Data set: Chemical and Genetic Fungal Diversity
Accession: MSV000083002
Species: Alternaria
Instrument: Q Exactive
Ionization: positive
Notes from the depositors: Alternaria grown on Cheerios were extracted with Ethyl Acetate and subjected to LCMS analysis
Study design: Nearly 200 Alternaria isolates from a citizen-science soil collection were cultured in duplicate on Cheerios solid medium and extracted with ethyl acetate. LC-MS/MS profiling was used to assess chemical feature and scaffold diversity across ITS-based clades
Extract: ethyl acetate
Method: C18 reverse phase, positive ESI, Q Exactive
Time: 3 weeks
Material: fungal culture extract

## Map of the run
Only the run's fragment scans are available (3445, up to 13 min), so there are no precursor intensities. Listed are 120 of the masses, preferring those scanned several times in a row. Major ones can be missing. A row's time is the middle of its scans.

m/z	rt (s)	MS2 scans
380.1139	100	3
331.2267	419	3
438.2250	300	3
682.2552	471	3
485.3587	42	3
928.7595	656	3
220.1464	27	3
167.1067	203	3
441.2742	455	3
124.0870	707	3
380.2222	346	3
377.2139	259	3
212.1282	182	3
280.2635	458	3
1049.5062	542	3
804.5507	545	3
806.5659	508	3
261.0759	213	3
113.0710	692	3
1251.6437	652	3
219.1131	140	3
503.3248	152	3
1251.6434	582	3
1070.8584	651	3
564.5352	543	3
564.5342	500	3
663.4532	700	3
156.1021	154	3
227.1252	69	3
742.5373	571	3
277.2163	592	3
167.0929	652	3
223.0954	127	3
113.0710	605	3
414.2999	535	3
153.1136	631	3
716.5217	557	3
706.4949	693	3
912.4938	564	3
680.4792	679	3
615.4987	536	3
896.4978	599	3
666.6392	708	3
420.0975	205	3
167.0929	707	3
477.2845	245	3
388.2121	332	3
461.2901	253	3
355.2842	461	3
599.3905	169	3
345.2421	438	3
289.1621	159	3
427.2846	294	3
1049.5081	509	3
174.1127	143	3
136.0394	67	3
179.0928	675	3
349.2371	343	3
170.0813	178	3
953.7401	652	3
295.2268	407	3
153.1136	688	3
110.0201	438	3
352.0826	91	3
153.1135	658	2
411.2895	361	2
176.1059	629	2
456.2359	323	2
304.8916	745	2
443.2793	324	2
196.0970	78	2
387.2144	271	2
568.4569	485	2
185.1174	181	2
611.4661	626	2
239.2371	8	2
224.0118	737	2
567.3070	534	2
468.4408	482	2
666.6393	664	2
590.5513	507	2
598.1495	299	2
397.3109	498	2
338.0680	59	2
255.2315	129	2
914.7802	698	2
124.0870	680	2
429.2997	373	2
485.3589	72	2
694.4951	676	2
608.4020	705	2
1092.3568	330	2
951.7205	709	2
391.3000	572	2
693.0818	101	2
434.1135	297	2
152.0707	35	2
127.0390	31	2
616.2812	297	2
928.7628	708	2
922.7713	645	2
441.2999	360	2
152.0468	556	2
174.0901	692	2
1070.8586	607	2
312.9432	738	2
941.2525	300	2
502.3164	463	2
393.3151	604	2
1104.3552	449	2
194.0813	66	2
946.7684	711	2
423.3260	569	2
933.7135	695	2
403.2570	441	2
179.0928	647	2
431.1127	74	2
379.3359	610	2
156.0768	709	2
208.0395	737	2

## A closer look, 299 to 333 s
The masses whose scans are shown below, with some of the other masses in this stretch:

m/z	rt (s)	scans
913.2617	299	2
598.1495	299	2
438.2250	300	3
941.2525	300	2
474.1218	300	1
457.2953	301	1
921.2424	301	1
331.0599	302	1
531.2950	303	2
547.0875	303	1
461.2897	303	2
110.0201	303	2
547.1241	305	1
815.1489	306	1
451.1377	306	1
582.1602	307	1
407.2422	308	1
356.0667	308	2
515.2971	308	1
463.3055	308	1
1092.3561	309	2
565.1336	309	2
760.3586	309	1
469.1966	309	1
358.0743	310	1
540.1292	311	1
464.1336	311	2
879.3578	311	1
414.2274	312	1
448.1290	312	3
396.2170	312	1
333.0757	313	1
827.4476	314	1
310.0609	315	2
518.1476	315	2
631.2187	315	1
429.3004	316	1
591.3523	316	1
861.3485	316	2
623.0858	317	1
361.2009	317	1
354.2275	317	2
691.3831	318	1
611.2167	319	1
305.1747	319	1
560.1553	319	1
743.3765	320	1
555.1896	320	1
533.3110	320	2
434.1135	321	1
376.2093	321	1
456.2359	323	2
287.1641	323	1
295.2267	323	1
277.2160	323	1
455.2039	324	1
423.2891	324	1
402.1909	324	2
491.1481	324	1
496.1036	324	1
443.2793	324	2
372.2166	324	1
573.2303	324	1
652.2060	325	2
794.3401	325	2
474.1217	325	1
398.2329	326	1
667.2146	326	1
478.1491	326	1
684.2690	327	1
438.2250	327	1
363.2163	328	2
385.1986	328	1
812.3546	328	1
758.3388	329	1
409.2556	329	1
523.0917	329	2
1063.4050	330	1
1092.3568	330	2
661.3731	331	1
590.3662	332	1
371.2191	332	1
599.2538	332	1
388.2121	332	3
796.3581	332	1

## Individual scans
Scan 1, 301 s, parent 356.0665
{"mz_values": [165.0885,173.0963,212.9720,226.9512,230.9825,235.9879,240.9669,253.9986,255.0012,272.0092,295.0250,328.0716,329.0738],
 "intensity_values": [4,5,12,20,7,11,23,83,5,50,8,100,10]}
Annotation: Best ion formula, uncertain: C19H15O5S+. What was isolated is the M+1 isotope of that ion.

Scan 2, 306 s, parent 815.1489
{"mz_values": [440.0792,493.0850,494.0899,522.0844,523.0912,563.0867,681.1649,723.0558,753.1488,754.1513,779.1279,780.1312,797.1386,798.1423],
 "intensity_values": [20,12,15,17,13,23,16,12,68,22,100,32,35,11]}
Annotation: Mass differences fit H2O to 797.1386, 2 H2O to 779.1279.

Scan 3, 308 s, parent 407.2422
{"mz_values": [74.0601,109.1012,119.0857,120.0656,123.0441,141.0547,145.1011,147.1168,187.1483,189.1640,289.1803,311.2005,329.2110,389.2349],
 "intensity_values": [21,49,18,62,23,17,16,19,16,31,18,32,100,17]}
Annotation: Fragments with one fitting formula: 147.1168 C11H15+, 145.1011 C11H13+, 141.0547 C7H9O3+, 123.0441 C7H7O2+, 120.0656 C4H10NO3+, 119.0857 C9H11+, 109.1012 C8H13+, 74.0601 C3H8NO+.

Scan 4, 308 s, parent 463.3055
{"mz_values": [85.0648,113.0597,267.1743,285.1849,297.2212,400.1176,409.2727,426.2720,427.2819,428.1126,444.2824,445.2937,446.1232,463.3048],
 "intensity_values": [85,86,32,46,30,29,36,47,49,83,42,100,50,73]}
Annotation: Ion C27H43O6+, likely [M+H]+ of C27H42O6; structure open. Class: Steroids and steroid derivatives. This scan alone may not settle the call.
Fragment ions:
85.0648: C5H9O+
113.0597: C6H9O2+
285.1849: C19H25O2+
297.2212: C21H29O+
409.2727: C27H37O3+ (loss of 3 H2O)
445.2937: C27H41O5+ (loss of H2O)
463.3048: C27H43O6+ precursor

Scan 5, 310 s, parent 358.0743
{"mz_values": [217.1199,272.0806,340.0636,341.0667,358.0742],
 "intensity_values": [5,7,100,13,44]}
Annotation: Formula candidates: C12H17NNaO10+ 0.97. Top candidate: [M+Na]+ of C12H17NO10. Mass differences fit H2O to 340.0636.

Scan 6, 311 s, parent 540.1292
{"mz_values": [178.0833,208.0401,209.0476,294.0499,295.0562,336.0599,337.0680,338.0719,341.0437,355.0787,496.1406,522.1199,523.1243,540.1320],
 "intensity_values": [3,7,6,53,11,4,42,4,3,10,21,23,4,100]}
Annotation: Mass differences fit H2O to 522.1199, CO2 to 496.1406.

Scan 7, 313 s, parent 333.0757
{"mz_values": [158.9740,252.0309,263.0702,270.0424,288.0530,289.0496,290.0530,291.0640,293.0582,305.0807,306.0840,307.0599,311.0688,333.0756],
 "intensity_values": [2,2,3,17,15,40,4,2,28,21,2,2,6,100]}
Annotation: Best ion formula, uncertain: C20H13O5+. This scan alone may not settle the call.

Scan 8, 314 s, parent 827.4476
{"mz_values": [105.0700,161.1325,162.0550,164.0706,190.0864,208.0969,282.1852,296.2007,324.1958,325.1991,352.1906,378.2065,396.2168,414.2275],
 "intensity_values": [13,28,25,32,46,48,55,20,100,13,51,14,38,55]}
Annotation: Best ion formula, uncertain: C48H63N2O10+.
Fragment ions:
105.0700: C8H9+
161.1325: C12H17+
162.0550: C9H8NO2+
164.0706: C9H10NO2+
190.0864: C11H12NO2+
208.0969: C11H14NO3+
282.1852: C19H24NO+
296.2007: C20H26NO+
324.1958: C21H26NO2+
352.1906: C22H26NO3+
378.2065: C24H28NO3+
396.2168: C24H30NO4+
414.2275: C24H32NO5+

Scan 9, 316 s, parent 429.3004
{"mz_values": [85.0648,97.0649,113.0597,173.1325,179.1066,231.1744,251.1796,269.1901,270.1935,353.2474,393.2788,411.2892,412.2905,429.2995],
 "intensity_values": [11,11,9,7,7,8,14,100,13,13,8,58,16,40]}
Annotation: The ion is C27H41O4+. Class: Steroids and steroid derivatives.
Fragment ions:
85.0648: C5H9O+
97.0649: C6H9O+
113.0597: C6H9O2+
173.1325: C13H17+
179.1066: C11H15O2+
231.1744: C16H23O+
251.1796: C19H23+
269.1901: C19H25O+
353.2474: C24H33O2+ (loss of C3H8O2)
393.2788: C27H37O2+ (loss of 2 H2O)
411.2892: C27H39O3+ (loss of H2O)
429.2995: C27H41O4+ precursor

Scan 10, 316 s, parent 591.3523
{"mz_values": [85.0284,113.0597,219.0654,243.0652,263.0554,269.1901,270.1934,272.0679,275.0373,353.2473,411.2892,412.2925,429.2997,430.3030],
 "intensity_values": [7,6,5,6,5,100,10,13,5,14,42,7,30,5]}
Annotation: Ion C33H51O9+, likely [M+H]+ of C33H50O9; structure open. Class: Steroids and steroid derivatives.
Fragment ions:
85.0284: C4H5O2+
113.0597: C6H9O2+
219.0654: C12H11O4+
243.0652: C14H11O4+
263.0554: C13H11O6+
269.1901: C19H25O+
272.0679: C15H12O5+•
353.2473: C24H33O2+
411.2892: C27H39O3+
429.2997: C27H41O4+

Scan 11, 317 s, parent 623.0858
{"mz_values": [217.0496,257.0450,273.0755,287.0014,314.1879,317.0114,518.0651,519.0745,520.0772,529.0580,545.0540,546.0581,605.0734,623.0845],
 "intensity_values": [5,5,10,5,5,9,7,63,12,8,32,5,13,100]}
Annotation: Formula candidates: C22H27N2O15S2+ 0.26.

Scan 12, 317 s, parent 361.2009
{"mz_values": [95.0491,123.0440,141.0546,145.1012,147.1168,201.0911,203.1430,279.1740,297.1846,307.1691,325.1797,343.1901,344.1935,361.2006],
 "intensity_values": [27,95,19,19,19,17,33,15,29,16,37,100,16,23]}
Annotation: The ion is C21H29O5+. Class: Prenol lipids.
Fragment ions:
95.0491: C6H7O+
123.0440: C7H7O2+
141.0546: C7H9O3+
145.1012: C11H13+
147.1168: C11H15+
201.0911: C13H13O2+
203.1430: C14H19O+
279.1740: C20H23O+
297.1846: C20H25O2+ (loss of CH2O2 + H2O)
307.1691: C21H23O2+ (loss of 3 H2O)
325.1797: C21H25O3+ (loss of 2 H2O)
343.1901: C21H27O4+ (loss of H2O)
361.2006: C21H29O5+ precursor

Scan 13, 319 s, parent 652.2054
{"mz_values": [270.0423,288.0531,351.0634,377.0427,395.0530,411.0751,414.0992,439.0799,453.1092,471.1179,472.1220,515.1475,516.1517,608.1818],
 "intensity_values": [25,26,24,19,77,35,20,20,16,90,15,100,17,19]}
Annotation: Formula candidates: C32H35N3O10P+ 0.18.

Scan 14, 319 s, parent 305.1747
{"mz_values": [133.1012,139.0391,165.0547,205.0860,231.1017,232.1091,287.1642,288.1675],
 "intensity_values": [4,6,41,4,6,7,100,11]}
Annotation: Ion C18H25O4+, likely [M+H]+ of C18H24O4; structure open.
Fragment ions:
133.1012: C10H13+
139.0391: C7H7O3+
165.0547: C9H9O3+
205.0860: C12H13O3+
231.1017: C14H15O3+ (loss of C4H10O)
287.1642: C18H23O3+ (loss of H2O)
Ranked candidates for C18H24O4 [M+H]+:
6% solanapyrone E, COc1cc(C2C(C)C=CC3CCCCC32)oc(=O)c1CO
6% prosolanapyrone II, CC=CC=CCCCCC=Cc1cc(OC)c(CO)c(=O)o1
88% something else

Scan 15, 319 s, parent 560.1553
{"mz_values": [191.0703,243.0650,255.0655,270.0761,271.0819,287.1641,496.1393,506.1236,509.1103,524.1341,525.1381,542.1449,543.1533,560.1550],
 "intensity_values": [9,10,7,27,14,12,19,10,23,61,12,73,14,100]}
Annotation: The ion is C30H26NO10+. Class: Benzoxazines.
Fragment ions:
191.0703: C11H11O3+
243.0650: C14H11O4+
255.0655: C15H11O4+
270.0761: C15H12NO4+
496.1393: C29H22NO7+ (loss of CH2O2 + H2O)
506.1236: C30H20NO7+ (loss of 3 H2O)
509.1103: C29H19NO8+•
524.1341: C30H22NO8+ (loss of 2 H2O)
542.1449: C30H24NO9+ (loss of H2O)
543.1533: C30H25NO9+•
560.1550: C30H26NO10+ precursor

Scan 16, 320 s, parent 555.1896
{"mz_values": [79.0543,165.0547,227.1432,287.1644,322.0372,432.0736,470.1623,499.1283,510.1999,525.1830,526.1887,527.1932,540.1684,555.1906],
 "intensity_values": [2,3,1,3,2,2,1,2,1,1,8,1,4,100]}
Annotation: Mass differences fit C4H8 to 499.1283. Fragments with one fitting formula: 79.0543 C6H7+.

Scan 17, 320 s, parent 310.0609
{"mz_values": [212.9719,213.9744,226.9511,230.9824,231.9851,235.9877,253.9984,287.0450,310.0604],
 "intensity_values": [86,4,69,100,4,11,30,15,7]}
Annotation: Likely inorganic or metal-containing ion.

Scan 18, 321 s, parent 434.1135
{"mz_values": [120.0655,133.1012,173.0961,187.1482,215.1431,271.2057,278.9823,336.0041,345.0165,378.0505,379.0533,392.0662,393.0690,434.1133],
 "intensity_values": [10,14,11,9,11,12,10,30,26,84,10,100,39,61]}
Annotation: Mass differences fit C3H6 to 392.0662, C4H8 to 378.0505. Fragments with one fitting formula: 133.1012 C10H13+, 120.0655 C4H10NO3+.

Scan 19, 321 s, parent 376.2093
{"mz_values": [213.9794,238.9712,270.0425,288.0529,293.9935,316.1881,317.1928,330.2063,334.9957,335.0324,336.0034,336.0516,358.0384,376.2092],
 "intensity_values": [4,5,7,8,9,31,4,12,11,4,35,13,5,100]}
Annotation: Best ion formula, uncertain: C19H31NNaO5+. This scan alone may not settle the call.

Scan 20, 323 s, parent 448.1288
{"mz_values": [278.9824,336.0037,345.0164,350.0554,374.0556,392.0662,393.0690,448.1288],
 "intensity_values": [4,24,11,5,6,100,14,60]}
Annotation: Likely metal adduct ion.

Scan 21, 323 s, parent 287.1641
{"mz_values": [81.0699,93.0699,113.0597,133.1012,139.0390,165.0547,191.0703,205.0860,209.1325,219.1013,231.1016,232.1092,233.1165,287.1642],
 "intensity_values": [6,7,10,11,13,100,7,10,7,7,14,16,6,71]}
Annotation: Comes out with scan 14, and together they fit one molecule, C18H24O4, as [M+H]+ there and [M+H-H2O]+ here. So this ion is probably C18H23O3+.
Fragment ions:
81.0699: C6H9+
93.0699: C7H9+
113.0597: C6H9O2+
133.1012: C10H13+
139.0390: C7H7O3+
165.0547: C9H9O3+
191.0703: C11H11O3+ (loss of C7H12)
205.0860: C12H13O3+ (loss of C6H10)
209.1325: C16H17+ (loss of C2H6O3)
219.1013: C13H15O3+ (loss of C5H8)
231.1016: C14H15O3+ (loss of C4H8)
232.1092: C14H16O3+•
233.1165: C14H17O3+ (loss of C4H6)
287.1642: C18H23O3+ precursor

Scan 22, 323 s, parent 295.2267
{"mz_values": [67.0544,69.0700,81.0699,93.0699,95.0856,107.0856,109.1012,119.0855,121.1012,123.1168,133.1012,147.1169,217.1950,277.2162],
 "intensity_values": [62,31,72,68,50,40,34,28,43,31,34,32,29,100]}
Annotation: The ion is C18H31O3+.
Fragment ions:
67.0544: C5H7+
69.0700: C5H9+
81.0699: C6H9+
93.0699: C7H9+
95.0856: C7H11+
107.0856: C8H11+
109.1012: C8H13+
119.0855: C9H11+
121.1012: C9H13+
123.1168: C9H15+
133.1012: C10H13+
147.1169: C11H15+
217.1950: C16H25+ (loss of C2H6O3)
277.2162: C18H29O2+ (loss of H2O)

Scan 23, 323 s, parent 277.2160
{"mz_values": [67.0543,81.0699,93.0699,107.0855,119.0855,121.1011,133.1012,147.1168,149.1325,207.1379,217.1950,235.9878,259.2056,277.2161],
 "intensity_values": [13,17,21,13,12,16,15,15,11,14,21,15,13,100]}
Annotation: The ion is C18H29O2+. Class: Fatty Acyls.
Fragment ions:
67.0543: C5H7+
81.0699: C6H9+
93.0699: C7H9+
107.0855: C8H11+
119.0855: C9H11+
121.1011: C9H13+
133.1012: C10H13+
147.1168: C11H15+
149.1325: C11H17+
207.1379: C13H19O2+ (loss of C5H10)
217.1950: C16H25+ (loss of C2H4O2)
259.2056: C18H27O+ (loss of H2O)
277.2161: C18H29O2+ precursor

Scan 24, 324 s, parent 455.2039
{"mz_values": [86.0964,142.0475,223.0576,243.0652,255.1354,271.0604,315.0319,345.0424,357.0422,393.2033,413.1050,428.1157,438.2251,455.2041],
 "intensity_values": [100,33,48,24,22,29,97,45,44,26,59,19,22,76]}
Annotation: Fragments with one fitting formula: 86.0964 C5H12N+. Commonly read as 86.0964 (leucine or isoleucine immonium), though other structures fit.

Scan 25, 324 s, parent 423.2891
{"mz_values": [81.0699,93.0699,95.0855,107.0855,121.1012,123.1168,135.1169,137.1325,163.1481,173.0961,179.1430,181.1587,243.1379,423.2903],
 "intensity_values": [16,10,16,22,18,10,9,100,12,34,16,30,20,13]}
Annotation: Best ion formula, uncertain: C28H39O3+.
Fragment ions:
81.0699: C6H9+
93.0699: C7H9+
95.0855: C7H11+
107.0855: C8H11+
121.1012: C9H13+
123.1168: C9H15+
135.1169: C10H15+
137.1325: C10H17+
163.1481: C12H19+
173.0961: C12H13O+
179.1430: C12H19O+
181.1587: C12H21O+
243.1379: C16H19O2+
423.2903: C28H39O3+ precursor

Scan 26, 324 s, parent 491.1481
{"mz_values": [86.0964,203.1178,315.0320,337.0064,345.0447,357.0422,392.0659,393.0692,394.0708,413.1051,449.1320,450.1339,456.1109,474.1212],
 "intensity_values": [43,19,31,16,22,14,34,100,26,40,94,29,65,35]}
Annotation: Likely metal adduct ion.

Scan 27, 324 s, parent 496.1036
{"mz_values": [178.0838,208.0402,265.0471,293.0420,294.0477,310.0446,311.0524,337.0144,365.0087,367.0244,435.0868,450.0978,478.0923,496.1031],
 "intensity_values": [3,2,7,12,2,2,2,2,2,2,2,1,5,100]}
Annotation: Formula candidates: C23H23NNaO8S+ 0.84. Top candidate: [M+Na]+ of C23H23NO8S. If C23H23NNaO8S+: fragment formulas: 478.0923 C23H21NNaO7S+, 450.0978 C22H21NNaO6S+, 435.0868 C22H20NaO6S+, 367.0244 C17H12NaO6S+, 365.0087 C17H10NaO6S+, 337.0144 C16H10NaO5S+, 265.0471 C14H10NaO4+, 178.0838 C8H13NNaO2+. Mass differences fit H2O to 478.0923, CH2O2 to 450.0978.

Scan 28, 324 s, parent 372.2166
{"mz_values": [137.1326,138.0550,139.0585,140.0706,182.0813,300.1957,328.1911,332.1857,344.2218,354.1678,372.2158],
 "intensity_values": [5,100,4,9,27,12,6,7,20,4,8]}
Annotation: The ion is C22H30NO4+.
Fragment ions:
137.1326: C10H17+
138.0550: C7H8NO2+
140.0706: C7H10NO2+
182.0813: C9H12NO3+
300.1957: C19H26NO2+ (loss of C3H4O2)
328.1911: C20H26NO3+ (loss of C2H4O)
332.1857: C19H26NO4+ (loss of C3H4)
344.2218: C21H30NO3+ (loss of CO)
372.2158: C22H30NO4+ precursor

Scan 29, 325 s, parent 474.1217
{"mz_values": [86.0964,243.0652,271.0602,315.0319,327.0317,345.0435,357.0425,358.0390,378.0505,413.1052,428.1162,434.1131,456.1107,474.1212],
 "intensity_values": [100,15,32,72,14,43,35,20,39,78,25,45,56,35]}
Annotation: Formula candidates: C23H24NO8S+ 0.56. If C23H24NO8S+: assigned product ions: 456.1107 C23H22NO7S+, 428.1162 C22H22NO6S+, 413.1052 C22H21O6S+, 358.0390 C17H12NO6S+, 357.0425 C18H13O6S+, 345.0435 C17H13O6S+, 327.0317 C17H11O5S+, 315.0319 C16H11O5S+, 271.0602 C15H11O5+, 243.0652 C14H11O4+, 86.0964 C5H12N+. Mass differences fit H2O to 456.1107, CH2O2 to 428.1162.

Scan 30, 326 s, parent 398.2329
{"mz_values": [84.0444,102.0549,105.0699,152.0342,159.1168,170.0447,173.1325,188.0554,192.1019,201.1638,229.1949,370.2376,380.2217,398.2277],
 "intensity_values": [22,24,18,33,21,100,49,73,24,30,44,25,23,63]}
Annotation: Mass differences fit H2O to 380.2217, CO to 370.2376. Fragments with one fitting formula: 173.1325 C13H17+, 170.0447 C7H8NO4+, 159.1168 C12H15+, 105.0699 C8H9+, 102.0549 C4H8NO2+, 84.0444 C4H6NO+. Commonly read as 84.0444 (glutamate or glutamine fragment), though other structures fit.

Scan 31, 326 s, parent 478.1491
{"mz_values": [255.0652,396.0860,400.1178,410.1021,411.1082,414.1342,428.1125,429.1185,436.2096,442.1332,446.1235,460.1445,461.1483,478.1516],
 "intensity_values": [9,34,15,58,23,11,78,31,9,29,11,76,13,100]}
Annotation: Ion C26H24NO8+, likely [M+H]+ of C26H23NO8; structure open.
Fragment ions:
255.0652: C15H11O4+
396.0860: C24H14NO5+
400.1178: C24H18NO5+ (loss of C2H6O3)
410.1021: C25H16NO5+
414.1342: C25H20NO5+ (loss of CH2O2 + H2O)
428.1125: C25H18NO6+
446.1235: C25H20NO7+ (loss of CH4O)
478.1516: C26H24NO8+ precursor

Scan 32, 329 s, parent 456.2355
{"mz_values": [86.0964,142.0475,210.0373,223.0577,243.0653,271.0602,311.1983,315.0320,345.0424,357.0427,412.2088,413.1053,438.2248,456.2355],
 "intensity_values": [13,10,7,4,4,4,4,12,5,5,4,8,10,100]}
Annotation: Ion C24H35NNaO6+, likely [M+Na]+ of C24H35NO6; structure open.
Fragment ions:
86.0964: C5H12N+
142.0475: C4H9NNaO3+
210.0373: C7H9NNaO5+
223.0577: C9H12NaO5+
243.0653: C14H11O4+
311.1983: C19H28NaO2+
412.2088: C22H31NNaO5+ (loss of C2H4O)
438.2248: C24H33NNaO5+ (loss of H2O)
456.2355: C24H35NNaO6+ precursor

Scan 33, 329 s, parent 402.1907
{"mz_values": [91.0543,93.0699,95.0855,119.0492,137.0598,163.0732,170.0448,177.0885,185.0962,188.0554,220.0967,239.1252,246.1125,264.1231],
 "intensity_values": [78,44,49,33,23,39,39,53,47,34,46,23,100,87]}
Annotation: Best ion formula, uncertain: C22H28NO6+.
Fragment ions:
91.0543: C7H7+
93.0699: C7H9+
95.0855: C7H11+
119.0492: C8H7O+
137.0598: C8H9O2+
170.0448: C7H8NO4+
185.0962: C13H13O+
188.0554: C7H10NO5+
220.0967: C12H14NO3+
246.1125: C14H16NO3+
264.1231: C14H18NO4+
Ranked candidates for C22H27NO6 [M+H]+:
19% Tirandalydigin, CC(C=CC(O)=C1C(=O)CNC1=O)=CC(C)C1OC2(C)OC(C=CC23CO3)C1C
81% something else

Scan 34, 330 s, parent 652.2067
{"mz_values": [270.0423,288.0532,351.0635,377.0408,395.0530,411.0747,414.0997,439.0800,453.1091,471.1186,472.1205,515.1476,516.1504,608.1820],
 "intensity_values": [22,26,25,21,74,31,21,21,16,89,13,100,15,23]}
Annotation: No confident match or formula.

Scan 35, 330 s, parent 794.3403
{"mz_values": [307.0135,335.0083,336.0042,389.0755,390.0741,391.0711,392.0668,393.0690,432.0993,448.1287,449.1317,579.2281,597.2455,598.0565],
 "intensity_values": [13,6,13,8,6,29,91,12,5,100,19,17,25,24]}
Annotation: Best ion formula, uncertain: C42H52NO14+. This ion alone may not settle the call.

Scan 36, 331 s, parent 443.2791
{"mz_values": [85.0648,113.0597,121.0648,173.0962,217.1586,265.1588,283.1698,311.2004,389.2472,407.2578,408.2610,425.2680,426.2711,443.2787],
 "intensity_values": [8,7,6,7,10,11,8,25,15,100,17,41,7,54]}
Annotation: The ion is C27H39O5+.
Fragment ions:
85.0648: C5H9O+
113.0597: C6H9O2+
121.0648: C8H9O+
173.0962: C12H13O+
217.1586: C15H21O+
265.1588: C19H21O+
283.1698: C19H23O2+
311.2004: C21H27O2+
389.2472: C27H33O2+ (loss of 3 H2O)
407.2578: C27H35O3+ (loss of 2 H2O)
425.2680: C27H37O4+ (loss of H2O)
443.2787: C27H39O5+ precursor

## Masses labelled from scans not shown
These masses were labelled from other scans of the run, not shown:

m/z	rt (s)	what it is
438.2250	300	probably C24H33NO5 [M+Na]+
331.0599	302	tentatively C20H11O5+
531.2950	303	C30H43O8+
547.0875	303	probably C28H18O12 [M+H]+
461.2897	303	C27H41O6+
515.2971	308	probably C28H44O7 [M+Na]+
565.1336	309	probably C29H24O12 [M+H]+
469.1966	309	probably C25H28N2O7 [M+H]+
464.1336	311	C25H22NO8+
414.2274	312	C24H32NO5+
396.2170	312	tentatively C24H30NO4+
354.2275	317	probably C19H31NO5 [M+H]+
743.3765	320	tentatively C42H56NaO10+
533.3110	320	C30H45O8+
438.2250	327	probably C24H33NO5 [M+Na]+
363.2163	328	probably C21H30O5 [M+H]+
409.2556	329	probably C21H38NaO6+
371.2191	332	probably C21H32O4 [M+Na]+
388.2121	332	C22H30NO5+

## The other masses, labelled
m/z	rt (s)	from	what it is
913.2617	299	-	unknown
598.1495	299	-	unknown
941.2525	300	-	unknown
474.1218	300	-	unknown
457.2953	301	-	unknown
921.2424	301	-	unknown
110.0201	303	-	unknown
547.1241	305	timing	probably [M+H-H2O]+ of the molecule that gives 565.1336 (C29H24O12)
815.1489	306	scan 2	unknown
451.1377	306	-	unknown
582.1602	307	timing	probably [M+NH4]+ of the molecule that gives 565.1336 (C29H24O12)
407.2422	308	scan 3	unknown
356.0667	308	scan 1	perhaps an isotope peak of C19H15O5S+
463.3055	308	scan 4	probably C27H42O6 [M+H]+
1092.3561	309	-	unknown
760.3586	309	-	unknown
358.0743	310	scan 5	unknown
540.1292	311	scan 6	unknown
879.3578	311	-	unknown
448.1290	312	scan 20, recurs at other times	probably a metal adduct ion (perhaps background, or a peak's tail)
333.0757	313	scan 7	tentatively C20H13O5+
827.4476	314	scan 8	tentatively C48H63N2O10+
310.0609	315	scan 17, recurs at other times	probably an inorganic or metal-containing ion (perhaps background, or a peak's tail)
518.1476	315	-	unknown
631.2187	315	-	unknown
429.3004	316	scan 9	C27H41O4+
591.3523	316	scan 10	probably C33H50O9 [M+H]+
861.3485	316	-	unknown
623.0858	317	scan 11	unknown
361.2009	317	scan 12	C21H29O5+
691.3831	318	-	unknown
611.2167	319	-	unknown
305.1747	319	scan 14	probably C18H24O4 [M+H]+
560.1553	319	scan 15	C30H26NO10+
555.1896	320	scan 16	unknown
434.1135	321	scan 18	unknown
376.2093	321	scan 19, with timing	probably [M+Na]+ of the molecule that gives 354.2275 (C19H31NO5)
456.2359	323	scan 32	probably C24H35NO6 [M+Na]+
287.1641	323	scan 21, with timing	probably [M+H-H2O]+ of the molecule that gives 305.1747 (C18H24O4)
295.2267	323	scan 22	C18H31O3+
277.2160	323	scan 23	C18H29O2+
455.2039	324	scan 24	unknown
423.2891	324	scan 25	tentatively C28H39O3+
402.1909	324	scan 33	tentatively C22H28NO6+
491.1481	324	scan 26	probably a metal adduct ion
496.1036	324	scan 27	unknown
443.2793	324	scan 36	C27H39O5+
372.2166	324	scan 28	C22H30NO4+
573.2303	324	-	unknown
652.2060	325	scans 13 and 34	unknown
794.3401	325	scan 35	tentatively C42H52NO14+
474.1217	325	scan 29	unknown
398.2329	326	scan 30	unknown
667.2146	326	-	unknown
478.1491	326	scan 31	probably C26H23NO8 [M+H]+
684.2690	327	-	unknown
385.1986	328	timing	probably [M+Na]+ of the molecule that gives 363.2163 (C21H30O5)
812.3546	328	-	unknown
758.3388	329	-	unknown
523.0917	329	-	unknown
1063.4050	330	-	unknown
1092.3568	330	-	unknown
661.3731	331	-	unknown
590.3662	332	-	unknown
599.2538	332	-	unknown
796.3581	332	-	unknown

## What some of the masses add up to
- At 309 s, 3 masses probably come from one molecule, C29H24O12: 565.1336 [M+H]+, 582.1602 [M+NH4]+ and 547.1241 [M+H-H2O]+.
- At 317 s, 2 masses probably come from one molecule, C19H31NO5: 354.2275 [M+H]+ and 376.2093 [M+Na]+.
- At 319 s, 2 masses probably come from one molecule, C18H24O4: 305.1747 [M+H]+ and 287.1641 [M+H-H2O]+.
- At 328 s, 2 masses probably come from one molecule, C21H30O5: 363.2163 [M+H]+ and 385.1986 [M+Na]+.